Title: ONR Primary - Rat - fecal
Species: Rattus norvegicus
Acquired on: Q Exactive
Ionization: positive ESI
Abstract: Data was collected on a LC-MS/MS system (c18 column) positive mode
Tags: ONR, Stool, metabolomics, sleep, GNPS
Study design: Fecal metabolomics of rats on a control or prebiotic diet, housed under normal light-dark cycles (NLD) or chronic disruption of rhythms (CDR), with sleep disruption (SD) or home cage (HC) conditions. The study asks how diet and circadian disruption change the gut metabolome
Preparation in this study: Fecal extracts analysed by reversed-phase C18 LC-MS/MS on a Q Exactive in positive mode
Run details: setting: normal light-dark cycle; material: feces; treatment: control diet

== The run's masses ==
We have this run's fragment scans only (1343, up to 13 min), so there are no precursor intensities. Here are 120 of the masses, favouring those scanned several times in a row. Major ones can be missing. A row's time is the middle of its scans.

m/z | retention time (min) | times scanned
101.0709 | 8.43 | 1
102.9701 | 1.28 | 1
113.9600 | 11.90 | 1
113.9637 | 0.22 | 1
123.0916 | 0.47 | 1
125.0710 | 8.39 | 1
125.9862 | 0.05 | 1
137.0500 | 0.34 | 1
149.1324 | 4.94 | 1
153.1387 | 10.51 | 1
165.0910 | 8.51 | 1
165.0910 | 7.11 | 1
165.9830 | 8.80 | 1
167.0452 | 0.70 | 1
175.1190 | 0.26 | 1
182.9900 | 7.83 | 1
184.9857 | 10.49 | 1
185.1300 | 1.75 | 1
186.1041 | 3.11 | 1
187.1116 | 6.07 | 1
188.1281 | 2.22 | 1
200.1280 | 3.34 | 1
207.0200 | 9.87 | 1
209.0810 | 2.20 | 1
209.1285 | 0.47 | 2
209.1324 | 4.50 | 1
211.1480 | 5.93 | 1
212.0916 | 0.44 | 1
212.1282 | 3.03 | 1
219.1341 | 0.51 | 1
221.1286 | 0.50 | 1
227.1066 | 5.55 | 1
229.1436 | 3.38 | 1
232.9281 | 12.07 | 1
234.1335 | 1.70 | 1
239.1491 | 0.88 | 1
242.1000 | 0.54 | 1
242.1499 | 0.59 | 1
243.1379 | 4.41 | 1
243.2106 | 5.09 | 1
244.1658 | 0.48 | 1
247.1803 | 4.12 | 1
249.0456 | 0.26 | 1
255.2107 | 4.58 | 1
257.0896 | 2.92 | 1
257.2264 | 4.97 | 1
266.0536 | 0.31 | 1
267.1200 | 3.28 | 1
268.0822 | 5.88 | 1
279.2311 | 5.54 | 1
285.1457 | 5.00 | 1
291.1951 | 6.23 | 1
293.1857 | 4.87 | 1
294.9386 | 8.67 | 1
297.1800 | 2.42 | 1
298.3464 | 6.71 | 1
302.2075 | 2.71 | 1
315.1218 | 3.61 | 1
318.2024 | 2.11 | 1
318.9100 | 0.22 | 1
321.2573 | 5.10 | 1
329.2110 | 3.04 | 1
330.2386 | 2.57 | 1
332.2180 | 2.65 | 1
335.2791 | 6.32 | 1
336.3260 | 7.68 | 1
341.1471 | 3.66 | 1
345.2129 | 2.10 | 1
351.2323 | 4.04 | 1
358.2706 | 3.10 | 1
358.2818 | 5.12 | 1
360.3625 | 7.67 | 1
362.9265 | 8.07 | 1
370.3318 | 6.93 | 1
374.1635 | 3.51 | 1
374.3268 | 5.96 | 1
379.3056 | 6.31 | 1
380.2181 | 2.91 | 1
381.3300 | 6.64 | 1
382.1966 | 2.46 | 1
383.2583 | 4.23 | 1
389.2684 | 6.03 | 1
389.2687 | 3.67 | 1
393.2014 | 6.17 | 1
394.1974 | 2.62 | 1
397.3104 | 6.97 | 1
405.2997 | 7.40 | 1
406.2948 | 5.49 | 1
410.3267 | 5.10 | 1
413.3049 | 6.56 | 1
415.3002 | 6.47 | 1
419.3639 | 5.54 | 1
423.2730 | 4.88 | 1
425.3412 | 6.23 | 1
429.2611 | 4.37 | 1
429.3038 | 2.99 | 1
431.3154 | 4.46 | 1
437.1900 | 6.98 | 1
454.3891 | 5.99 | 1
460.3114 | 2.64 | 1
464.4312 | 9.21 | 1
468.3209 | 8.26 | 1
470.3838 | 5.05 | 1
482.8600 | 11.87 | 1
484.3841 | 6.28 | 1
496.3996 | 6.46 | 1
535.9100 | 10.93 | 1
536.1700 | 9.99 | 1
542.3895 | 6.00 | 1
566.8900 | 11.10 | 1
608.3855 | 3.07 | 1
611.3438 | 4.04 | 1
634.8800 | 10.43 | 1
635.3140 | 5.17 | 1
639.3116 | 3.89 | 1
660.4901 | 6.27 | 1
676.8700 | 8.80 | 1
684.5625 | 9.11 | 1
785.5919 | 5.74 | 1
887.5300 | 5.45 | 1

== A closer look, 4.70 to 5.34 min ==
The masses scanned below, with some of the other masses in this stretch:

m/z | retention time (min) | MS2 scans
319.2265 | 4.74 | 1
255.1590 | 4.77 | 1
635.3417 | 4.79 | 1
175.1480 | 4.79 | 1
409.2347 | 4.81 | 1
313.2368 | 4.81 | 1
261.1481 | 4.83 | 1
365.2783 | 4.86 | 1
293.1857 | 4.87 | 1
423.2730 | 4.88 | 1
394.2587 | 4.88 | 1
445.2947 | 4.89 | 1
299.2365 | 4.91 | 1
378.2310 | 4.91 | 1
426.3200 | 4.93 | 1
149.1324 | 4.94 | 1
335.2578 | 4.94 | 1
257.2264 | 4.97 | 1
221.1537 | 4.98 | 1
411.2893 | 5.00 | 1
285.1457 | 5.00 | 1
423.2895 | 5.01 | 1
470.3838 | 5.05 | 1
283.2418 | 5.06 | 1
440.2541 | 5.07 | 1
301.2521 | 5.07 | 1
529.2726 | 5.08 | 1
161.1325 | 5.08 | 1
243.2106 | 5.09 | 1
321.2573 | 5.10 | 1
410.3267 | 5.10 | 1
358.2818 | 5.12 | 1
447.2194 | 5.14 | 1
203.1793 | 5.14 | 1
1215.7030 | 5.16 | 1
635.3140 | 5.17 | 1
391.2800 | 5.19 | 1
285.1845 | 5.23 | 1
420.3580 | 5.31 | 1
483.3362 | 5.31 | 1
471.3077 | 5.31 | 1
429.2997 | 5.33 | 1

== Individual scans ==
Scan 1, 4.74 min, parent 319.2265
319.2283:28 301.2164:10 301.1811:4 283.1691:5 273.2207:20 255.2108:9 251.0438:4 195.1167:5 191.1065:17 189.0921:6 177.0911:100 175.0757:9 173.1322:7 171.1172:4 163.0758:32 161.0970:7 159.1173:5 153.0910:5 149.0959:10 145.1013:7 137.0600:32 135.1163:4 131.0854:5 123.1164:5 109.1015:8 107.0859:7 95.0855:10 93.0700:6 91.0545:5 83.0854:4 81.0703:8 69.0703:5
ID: The ion is C20H31O3+. Estimated probability 1.00.
Peak formulas, by exact mass: m/z 69.0703 C5H9+; m/z 81.0703 C6H9+; m/z 83.0854 C6H11+; m/z 91.0545 C7H7+; m/z 93.0700 C7H9+; m/z 95.0855 C7H11+; m/z 107.0859 C8H11+; m/z 109.1015 C8H13+; m/z 123.1164 C9H15+; m/z 131.0854 C10H11+; m/z 135.1163 C10H15+; m/z 137.0600 C8H9O2+; m/z 145.1013 C11H13+; m/z 149.0959 C10H13O+; m/z 153.0910 C9H13O2+; m/z 159.1173 C12H15+; m/z 161.0970 C11H13O+; m/z 163.0758 C10H11O2+; m/z 171.1172 C13H15+; m/z 173.1322 C13H17+; m/z 175.0757 C11H11O2+; m/z 177.0911 C11H13O2+; m/z 189.0921 C12H13O2+; m/z 191.1065 C12H15O2+; m/z 255.2108 C19H27+ (CH2O2 + H2O lost); m/z 273.2207 C19H29O+ (CH2O2 lost); m/z 301.2164 C20H29O2+ (H2O lost); m/z 319.2283 C20H31O3+ (precursor)

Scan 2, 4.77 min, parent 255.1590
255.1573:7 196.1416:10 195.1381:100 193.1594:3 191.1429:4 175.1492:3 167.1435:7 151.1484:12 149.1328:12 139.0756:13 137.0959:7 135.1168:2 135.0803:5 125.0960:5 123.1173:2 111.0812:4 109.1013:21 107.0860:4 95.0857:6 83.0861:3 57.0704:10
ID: Ion C14H23O4+, likely [M+H]+ of C14H22O4; structure open. Estimated probability 0.91.
Peak formulas, by exact mass: m/z 57.0704 C4H9+; m/z 95.0857 C7H11+; m/z 109.1013 C8H13+; m/z 125.0960 C8H13O+; m/z 135.0803 C9H11O+; m/z 137.0959 C9H13O+; m/z 139.0756 C8H11O2+; m/z 149.1328 C11H17+; m/z 151.1484 C11H19+; m/z 167.1435 C11H19O+ (C3H4O3 lost); m/z 191.1429 C13H19O+ (CH2O2 + H2O lost); m/z 195.1381 C12H19O2+ (C2H4O2 lost); m/z 255.1573 C14H23O4+ (precursor)

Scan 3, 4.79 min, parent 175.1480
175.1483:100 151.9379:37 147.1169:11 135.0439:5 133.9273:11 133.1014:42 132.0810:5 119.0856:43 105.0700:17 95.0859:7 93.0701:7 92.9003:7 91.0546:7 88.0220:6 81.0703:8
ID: The ion is C13H19+. Estimated probability 1.00.
Peak formulas, by exact mass: m/z 81.0703 C6H9+ (C7H10 lost); m/z 91.0546 C7H7+ (C6H12 lost); m/z 93.0701 C7H9+ (C6H10 lost); m/z 95.0859 C7H11+ (C6H8 lost); m/z 105.0700 C8H9+ (C5H10 lost); m/z 119.0856 C9H11+ (C4H8 lost); m/z 133.1014 C10H13+ (C3H6 lost); m/z 147.1169 C11H15+ (C2H4 lost); m/z 175.1483 C13H19+ (precursor)

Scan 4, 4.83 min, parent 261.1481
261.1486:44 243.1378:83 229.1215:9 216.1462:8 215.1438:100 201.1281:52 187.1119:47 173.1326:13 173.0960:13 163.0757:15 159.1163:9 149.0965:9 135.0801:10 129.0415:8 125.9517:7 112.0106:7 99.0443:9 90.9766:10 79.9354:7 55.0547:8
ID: The ion is C16H21O3+. Estimated probability 0.99.
Peak formulas, by exact mass: m/z 55.0547 C4H7+; m/z 99.0443 C5H7O2+; m/z 135.0801 C9H11O+; m/z 149.0965 C10H13O+; m/z 159.1163 C12H15+; m/z 163.0757 C10H11O2+ (C6H10O lost); m/z 173.0960 C12H13O+ (C4H8O2 lost); m/z 173.1326 C13H17+ (C3H4O3 lost); m/z 187.1119 C13H15O+ (C3H6O2 lost); m/z 201.1281 C14H17O+ (C2H4O2 lost); m/z 215.1438 C15H19O+ (CH2O2 lost); m/z 229.1215 C15H17O2+ (CH4O lost); m/z 243.1378 C16H19O2+ (H2O lost); m/z 261.1486 C16H21O3+ (precursor)

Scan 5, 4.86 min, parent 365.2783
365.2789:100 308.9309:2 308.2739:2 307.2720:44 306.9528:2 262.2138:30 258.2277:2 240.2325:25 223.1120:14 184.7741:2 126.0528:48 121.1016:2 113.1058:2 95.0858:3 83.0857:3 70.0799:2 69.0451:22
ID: Lauramidopropyl betaine, CCCCCCCCCCCC(=O)NCCC[N+](C)(C)CC(=O)[O-] or a close isomer (C19H38N2O3, [M+Na]+). Estimated probability 0.91.
Peak formulas, by exact mass: m/z 69.0451 C3H5N2+; m/z 83.0857 C6H11+; m/z 95.0858 C7H11+; m/z 126.0528 C4H9NNaO2+; m/z 240.2325 C15H30NO+; m/z 262.2138 C15H29NNaO+; m/z 307.2720 C17H36N2NaO+ (C2H2O2 lost); m/z 365.2789 C19H38N2NaO3+ (precursor)

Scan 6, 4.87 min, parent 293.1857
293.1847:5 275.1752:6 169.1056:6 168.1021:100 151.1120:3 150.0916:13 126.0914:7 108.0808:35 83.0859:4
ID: The ion is C16H25N2O3+. Estimated probability 0.98.
Peak formulas, by exact mass: m/z 108.0808 C7H10N+; m/z 126.0914 C7H12NO+; m/z 150.0916 C9H12NO+; m/z 168.1021 C9H14NO2+; m/z 275.1752 C16H23N2O2+ (H2O lost); m/z 293.1847 C16H25N2O3+ (precursor)

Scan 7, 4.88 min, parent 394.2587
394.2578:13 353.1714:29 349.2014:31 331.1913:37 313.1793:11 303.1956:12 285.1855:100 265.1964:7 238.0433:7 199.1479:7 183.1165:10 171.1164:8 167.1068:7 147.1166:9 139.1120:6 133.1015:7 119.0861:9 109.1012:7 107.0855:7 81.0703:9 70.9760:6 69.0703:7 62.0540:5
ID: Ion C22H36NO5+, likely [M+NH4]+ of C22H32O5; structure open. Estimated probability 0.96.
Peak formulas, by exact mass: m/z 69.0703 C5H9+; m/z 81.0703 C6H9+; m/z 107.0855 C8H11+; m/z 109.1012 C8H13+; m/z 119.0861 C9H11+; m/z 133.1015 C10H13+; m/z 139.1120 C9H15O+; m/z 147.1166 C11H15+; m/z 167.1068 C10H15O2+; m/z 171.1164 C13H15+; m/z 183.1165 C14H15+; m/z 199.1479 C15H19+; m/z 265.1964 C20H25+; m/z 285.1855 C19H25O2+; m/z 303.1956 C19H27O3+ (C3H9NO2 lost); m/z 313.1793 C20H25O3+; m/z 331.1913 C20H27O4+; m/z 349.2014 C20H29O5+ (C2H7N lost); m/z 394.2578 C22H36NO5+ (precursor)
Possible structures for C22H32O5 [M+NH4]+ (probability): 7% CCOC1C=C(CCC2(C)C(C)CCC3(C)C(C(=O)O)=CCCC32)C(=O)O1; 4% CCOC1OC(=O)C2=C1C1(C)CCC3C(C)(C(=O)O)CCCC3(C)C1CC2 (in silico); 3% CCOC12CC3C(CCC4C(C)(C(=O)O)CCCC34C)C(C)C1=CC(=O)O2 (in silico); 86% something else

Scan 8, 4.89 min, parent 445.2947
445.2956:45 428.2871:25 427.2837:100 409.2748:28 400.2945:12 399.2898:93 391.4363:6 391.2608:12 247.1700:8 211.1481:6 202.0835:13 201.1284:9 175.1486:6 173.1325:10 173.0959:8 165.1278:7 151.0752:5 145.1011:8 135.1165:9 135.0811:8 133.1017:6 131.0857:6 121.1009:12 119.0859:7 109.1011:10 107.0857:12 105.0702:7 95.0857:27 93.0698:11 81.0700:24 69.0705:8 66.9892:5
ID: The ion is C27H41O5+. Estimated probability 0.99.
Peak formulas, by exact mass: m/z 69.0705 C5H9+; m/z 81.0700 C6H9+; m/z 93.0698 C7H9+; m/z 95.0857 C7H11+; m/z 105.0702 C8H9+; m/z 107.0857 C8H11+; m/z 109.1011 C8H13+; m/z 119.0859 C9H11+; m/z 121.1009 C9H13+; m/z 131.0857 C10H11+; m/z 133.1017 C10H13+; m/z 135.0811 C9H11O+; m/z 135.1165 C10H15+; m/z 145.1011 C11H13+; m/z 151.0752 C9H11O2+; m/z 165.1278 C11H17O+; m/z 173.0959 C12H13O+; m/z 173.1325 C13H17+; m/z 175.1486 C13H19+; m/z 201.1284 C14H17O+; m/z 211.1481 C16H19+; m/z 247.1700 C16H23O2+; m/z 399.2898 C26H39O3+ (CH2O2 lost); m/z 409.2748 C27H37O3+ (2 H2O lost); m/z 427.2837 C27H39O4+ (H2O lost); m/z 445.2956 C27H41O5+ (precursor)

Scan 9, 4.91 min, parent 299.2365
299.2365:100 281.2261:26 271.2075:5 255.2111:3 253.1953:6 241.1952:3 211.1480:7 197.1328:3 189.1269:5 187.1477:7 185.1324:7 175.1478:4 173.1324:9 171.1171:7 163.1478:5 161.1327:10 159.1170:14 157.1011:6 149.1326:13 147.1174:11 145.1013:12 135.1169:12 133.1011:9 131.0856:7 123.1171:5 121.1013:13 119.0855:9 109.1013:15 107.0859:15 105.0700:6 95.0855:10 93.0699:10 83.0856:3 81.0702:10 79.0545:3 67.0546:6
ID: The ion is C21H31O+. Estimated probability 1.00. Likely class: Steroids and steroid derivatives.
Peak formulas, by exact mass: m/z 67.0546 C5H7+; m/z 79.0545 C6H7+; m/z 81.0702 C6H9+; m/z 83.0856 C6H11+; m/z 93.0699 C7H9+; m/z 95.0855 C7H11+; m/z 105.0700 C8H9+; m/z 107.0859 C8H11+; m/z 109.1013 C8H13+; m/z 119.0855 C9H11+; m/z 121.1013 C9H13+; m/z 123.1171 C9H15+; m/z 131.0856 C10H11+; m/z 133.1011 C10H13+; m/z 135.1169 C10H15+; m/z 145.1013 C11H13+; m/z 147.1174 C11H15+; m/z 149.1326 C11H17+; m/z 157.1011 C12H13+; m/z 159.1170 C12H15+; m/z 161.1327 C12H17+; m/z 163.1478 C12H19+; m/z 171.1171 C13H15+; m/z 173.1324 C13H17+; m/z 175.1478 C13H19+; m/z 185.1324 C14H17+; m/z 187.1477 C14H19+; m/z 189.1269 C13H17O+; m/z 197.1328 C15H17+; m/z 211.1480 C16H19+ (C5H12O lost); m/z 241.1952 C18H25+ (C3H6O lost); m/z 253.1953 C19H25+ (C2H6O lost); m/z 255.2111 C19H27+ (C2H4O lost); m/z 281.2261 C21H29+ (H2O lost); m/z 299.2365 C21H31O+ (precursor)

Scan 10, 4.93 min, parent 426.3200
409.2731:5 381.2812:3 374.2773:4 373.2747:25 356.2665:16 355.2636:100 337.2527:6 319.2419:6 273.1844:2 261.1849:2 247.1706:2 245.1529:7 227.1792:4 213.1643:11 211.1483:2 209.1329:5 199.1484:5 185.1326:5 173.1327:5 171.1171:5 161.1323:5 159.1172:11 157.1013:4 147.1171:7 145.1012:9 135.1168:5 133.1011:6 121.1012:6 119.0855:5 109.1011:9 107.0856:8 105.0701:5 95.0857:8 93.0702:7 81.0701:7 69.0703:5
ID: cholic acid, C24H40O5, [M+NH4]+, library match (level 2). SMILES CC(CCC(=O)O)C1CCC2C3C(O)CC4CC(O)CCC4(C)C3CC(O)C12C Regioisomers cannot be ruled out by MS2.
Peak formulas, by exact mass: m/z 81.0701 C6H9+; m/z 93.0702 C7H9+; m/z 95.0857 C7H11+; m/z 105.0701 C8H9+; m/z 107.0856 C8H11+; m/z 109.1011 C8H13+; m/z 119.0855 C9H11+; m/z 121.1012 C9H13+; m/z 133.1011 C10H13+; m/z 145.1012 C11H13+; m/z 147.1171 C11H15+; m/z 157.1013 C12H13+; m/z 159.1172 C12H15+; m/z 161.1323 C12H17+; m/z 171.1171 C13H15+; m/z 173.1327 C13H17+; m/z 185.1326 C14H17+; m/z 199.1484 C15H19+; m/z 209.1329 C16H17+; m/z 211.1483 C16H19+; m/z 213.1643 C16H21+; m/z 227.1792 C17H23+; m/z 337.2527 C24H33O+; m/z 355.2636 C24H35O2+; m/z 373.2747 C24H37O3+ (2 H2O + NH3 lost)

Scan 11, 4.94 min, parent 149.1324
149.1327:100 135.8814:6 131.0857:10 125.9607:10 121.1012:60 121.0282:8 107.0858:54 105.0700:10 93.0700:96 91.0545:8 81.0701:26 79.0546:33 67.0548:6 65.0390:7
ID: The ion is C11H17+. Estimated probability 1.00.
Peak formulas, by exact mass: m/z 65.0390 C5H5+ (C6H12 lost); m/z 67.0548 C5H7+ (C6H10 lost); m/z 79.0546 C6H7+ (C5H10 lost); m/z 81.0701 C6H9+ (C5H8 lost); m/z 91.0545 C7H7+ (C4H10 lost); m/z 93.0700 C7H9+ (C4H8 lost); m/z 105.0700 C8H9+ (C3H8 lost); m/z 107.0858 C8H11+ (C3H6 lost); m/z 121.1012 C9H13+ (C2H4 lost); m/z 149.1327 C11H17+ (precursor)

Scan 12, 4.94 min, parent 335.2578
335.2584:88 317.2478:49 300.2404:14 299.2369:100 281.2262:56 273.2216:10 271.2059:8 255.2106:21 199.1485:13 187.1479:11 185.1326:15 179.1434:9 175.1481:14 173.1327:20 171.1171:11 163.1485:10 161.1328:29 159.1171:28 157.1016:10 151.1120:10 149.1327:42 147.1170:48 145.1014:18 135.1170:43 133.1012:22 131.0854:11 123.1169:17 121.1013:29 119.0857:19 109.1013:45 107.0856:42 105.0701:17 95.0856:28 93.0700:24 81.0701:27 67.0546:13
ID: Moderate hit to 11-Keto-pregnanediol, C12CCC3C4CCC(C(C)O)C4(C)CC(=O)C3C1(C)CCC(O)C2; C21H34O3 as [M+H]+. The formula is firmer than the structure.
Peak formulas, by exact mass: m/z 95.0856 C7H11+; m/z 105.0701 C8H9+; m/z 107.0856 C8H11+; m/z 109.1013 C8H13+; m/z 119.0857 C9H11+; m/z 121.1013 C9H13+; m/z 123.1169 C9H15+; m/z 131.0854 C10H11+; m/z 133.1012 C10H13+; m/z 135.1170 C10H15+; m/z 145.1014 C11H13+; m/z 147.1170 C11H15+; m/z 149.1327 C11H17+; m/z 157.1016 C12H13+; m/z 159.1171 C12H15+; m/z 161.1328 C12H17+; m/z 171.1171 C13H15+; m/z 173.1327 C13H17+; m/z 175.1481 C13H19+; m/z 187.1479 C14H19+; m/z 255.2106 C19H27+; m/z 281.2262 C21H29+ (3 H2O lost); m/z 299.2369 C21H31O+ (2 H2O lost); m/z 317.2478 C21H33O2+ (H2O lost); m/z 335.2584 C21H35O3+ (precursor)

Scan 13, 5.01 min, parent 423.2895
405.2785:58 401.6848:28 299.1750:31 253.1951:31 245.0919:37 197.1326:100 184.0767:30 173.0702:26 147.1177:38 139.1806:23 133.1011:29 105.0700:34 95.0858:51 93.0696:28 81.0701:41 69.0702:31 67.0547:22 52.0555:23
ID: The ion is C28H39O3+. Estimated probability 0.94.
Peak formulas, by exact mass: m/z 67.0547 C5H7+; m/z 69.0702 C5H9+; m/z 81.0701 C6H9+; m/z 93.0696 C7H9+; m/z 95.0858 C7H11+; m/z 105.0700 C8H9+; m/z 133.1011 C10H13+; m/z 147.1177 C11H15+; m/z 197.1326 C15H17+; m/z 253.1951 C19H25+; m/z 405.2785 C28H37O2+ (H2O lost)

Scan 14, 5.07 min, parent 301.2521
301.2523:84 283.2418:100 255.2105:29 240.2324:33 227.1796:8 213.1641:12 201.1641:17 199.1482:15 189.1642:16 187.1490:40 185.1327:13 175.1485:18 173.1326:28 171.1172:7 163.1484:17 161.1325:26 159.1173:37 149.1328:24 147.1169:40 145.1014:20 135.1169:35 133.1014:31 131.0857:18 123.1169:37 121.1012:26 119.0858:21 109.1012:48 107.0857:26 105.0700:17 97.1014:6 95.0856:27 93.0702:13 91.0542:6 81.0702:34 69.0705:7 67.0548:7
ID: The ion is C21H33O+. Estimated probability 1.00.
Peak formulas, by exact mass: m/z 67.0548 C5H7+; m/z 69.0705 C5H9+; m/z 81.0702 C6H9+; m/z 91.0542 C7H7+; m/z 93.0702 C7H9+; m/z 95.0856 C7H11+; m/z 97.1014 C7H13+; m/z 105.0700 C8H9+; m/z 107.0857 C8H11+; m/z 109.1012 C8H13+; m/z 119.0858 C9H11+; m/z 121.1012 C9H13+; m/z 123.1169 C9H15+; m/z 131.0857 C10H11+; m/z 133.1014 C10H13+; m/z 135.1169 C10H15+; m/z 145.1014 C11H13+; m/z 147.1169 C11H15+; m/z 149.1328 C11H17+; m/z 159.1173 C12H15+; m/z 161.1325 C12H17+; m/z 163.1484 C12H19+; m/z 171.1172 C13H15+; m/z 173.1326 C13H17+; m/z 175.1485 C13H19+; m/z 185.1327 C14H17+; m/z 187.1490 C14H19+; m/z 189.1642 C14H21+; m/z 199.1482 C15H19+; m/z 201.1641 C15H21+; m/z 213.1641 C16H21+ (C5H12O lost); m/z 227.1796 C17H23+ (C4H10O lost); m/z 255.2105 C19H27+ (C2H6O lost); m/z 283.2418 C21H31+ (H2O lost); m/z 301.2523 C21H33O+ (precursor)

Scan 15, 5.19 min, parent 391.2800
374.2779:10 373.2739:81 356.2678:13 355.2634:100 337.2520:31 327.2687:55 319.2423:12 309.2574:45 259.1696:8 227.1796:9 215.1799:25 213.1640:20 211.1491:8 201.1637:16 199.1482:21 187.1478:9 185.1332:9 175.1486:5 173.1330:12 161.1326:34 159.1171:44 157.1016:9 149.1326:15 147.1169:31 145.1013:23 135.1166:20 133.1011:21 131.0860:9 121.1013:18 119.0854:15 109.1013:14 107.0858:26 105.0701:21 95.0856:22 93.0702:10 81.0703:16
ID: Fragments with one fitting formula: 173.1330 C13H17+, 161.1326 C12H17+, 159.1171 C12H15+, 157.1016 C12H13+, 149.1326 C11H17+, 147.1169 C11H15+, 145.1013 C11H13+, 135.1166 C10H15+, 133.1011 C10H13+, 131.0860 C10H11+, 121.1013 C9H13+, 119.0854 C9H11+, 109.1013 C8H13+, 107.0858 C8H11+, 105.0701 C8H9+, 95.0856 C7H11+, 93.0702 C7H9+, 81.0703 C6H9+.

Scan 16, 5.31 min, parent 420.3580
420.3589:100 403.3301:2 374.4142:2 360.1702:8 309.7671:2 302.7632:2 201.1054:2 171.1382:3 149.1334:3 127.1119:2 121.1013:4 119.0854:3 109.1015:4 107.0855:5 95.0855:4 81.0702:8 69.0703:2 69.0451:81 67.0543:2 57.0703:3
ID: Tentative formulas, best first: C25H46N3O2+, score 0.86. Top candidate: [M+H]+ of C25H45N3O2. If C25H46N3O2+: fragment formulas: 121.1013 C9H13+, 109.1015 C8H13+, 107.0855 C8H11+, 95.0855 C7H11+, 81.0702 C6H9+, 69.0451 C3H5N2+.

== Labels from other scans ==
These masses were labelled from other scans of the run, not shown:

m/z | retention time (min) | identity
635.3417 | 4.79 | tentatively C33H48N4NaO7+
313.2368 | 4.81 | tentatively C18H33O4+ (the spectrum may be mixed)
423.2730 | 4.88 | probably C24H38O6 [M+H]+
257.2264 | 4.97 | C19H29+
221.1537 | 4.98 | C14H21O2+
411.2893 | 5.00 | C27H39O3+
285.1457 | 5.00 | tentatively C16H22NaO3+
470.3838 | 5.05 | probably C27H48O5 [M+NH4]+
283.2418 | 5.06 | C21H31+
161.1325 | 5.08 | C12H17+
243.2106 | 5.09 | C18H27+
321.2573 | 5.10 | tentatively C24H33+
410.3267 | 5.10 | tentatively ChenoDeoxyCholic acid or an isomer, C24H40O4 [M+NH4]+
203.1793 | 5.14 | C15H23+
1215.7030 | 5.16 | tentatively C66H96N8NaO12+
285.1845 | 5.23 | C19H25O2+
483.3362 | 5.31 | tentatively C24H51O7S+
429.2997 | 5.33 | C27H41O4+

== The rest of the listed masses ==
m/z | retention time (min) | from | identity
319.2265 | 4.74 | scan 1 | C20H31O3+
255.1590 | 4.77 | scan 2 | probably C14H22O4 [M+H]+
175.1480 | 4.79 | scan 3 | C13H19+
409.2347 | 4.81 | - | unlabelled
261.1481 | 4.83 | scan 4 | C16H21O3+
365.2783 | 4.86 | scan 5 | Lauramidopropyl betaine or an isomer, C19H38N2O3 [M+Na]+, usually a lab contaminant
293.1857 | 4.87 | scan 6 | C16H25N2O3+
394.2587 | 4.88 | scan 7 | probably C22H32O5 [M+NH4]+
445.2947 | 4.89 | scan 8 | C27H41O5+
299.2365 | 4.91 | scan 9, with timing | probably [M+H-2H2O]+ of the molecule that gives 335.2578 (tentatively 11-Keto-pregnanediol or an isomer)
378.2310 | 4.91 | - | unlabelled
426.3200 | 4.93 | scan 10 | putatively cholic acid, C24H40O5 [M+NH4]+
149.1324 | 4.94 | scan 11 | C11H17+
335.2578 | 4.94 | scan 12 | tentatively 11-Keto-pregnanediol or an isomer, C21H34O3 [M+H]+
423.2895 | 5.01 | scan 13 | C28H39O3+
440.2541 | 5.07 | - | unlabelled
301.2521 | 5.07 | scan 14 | C21H33O+
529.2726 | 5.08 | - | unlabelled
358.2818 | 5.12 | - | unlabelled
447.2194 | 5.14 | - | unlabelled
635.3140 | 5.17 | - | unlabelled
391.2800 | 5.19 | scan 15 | unlabelled
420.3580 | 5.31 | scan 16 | unlabelled
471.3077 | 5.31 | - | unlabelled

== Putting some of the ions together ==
- At 4.94 min, 2 masses probably come from one molecule, tentatively 11-Keto-pregnanediol or an isomer (C21H34O3): 335.2578 [M+H]+ and 299.2365 [M+H-2H2O]+.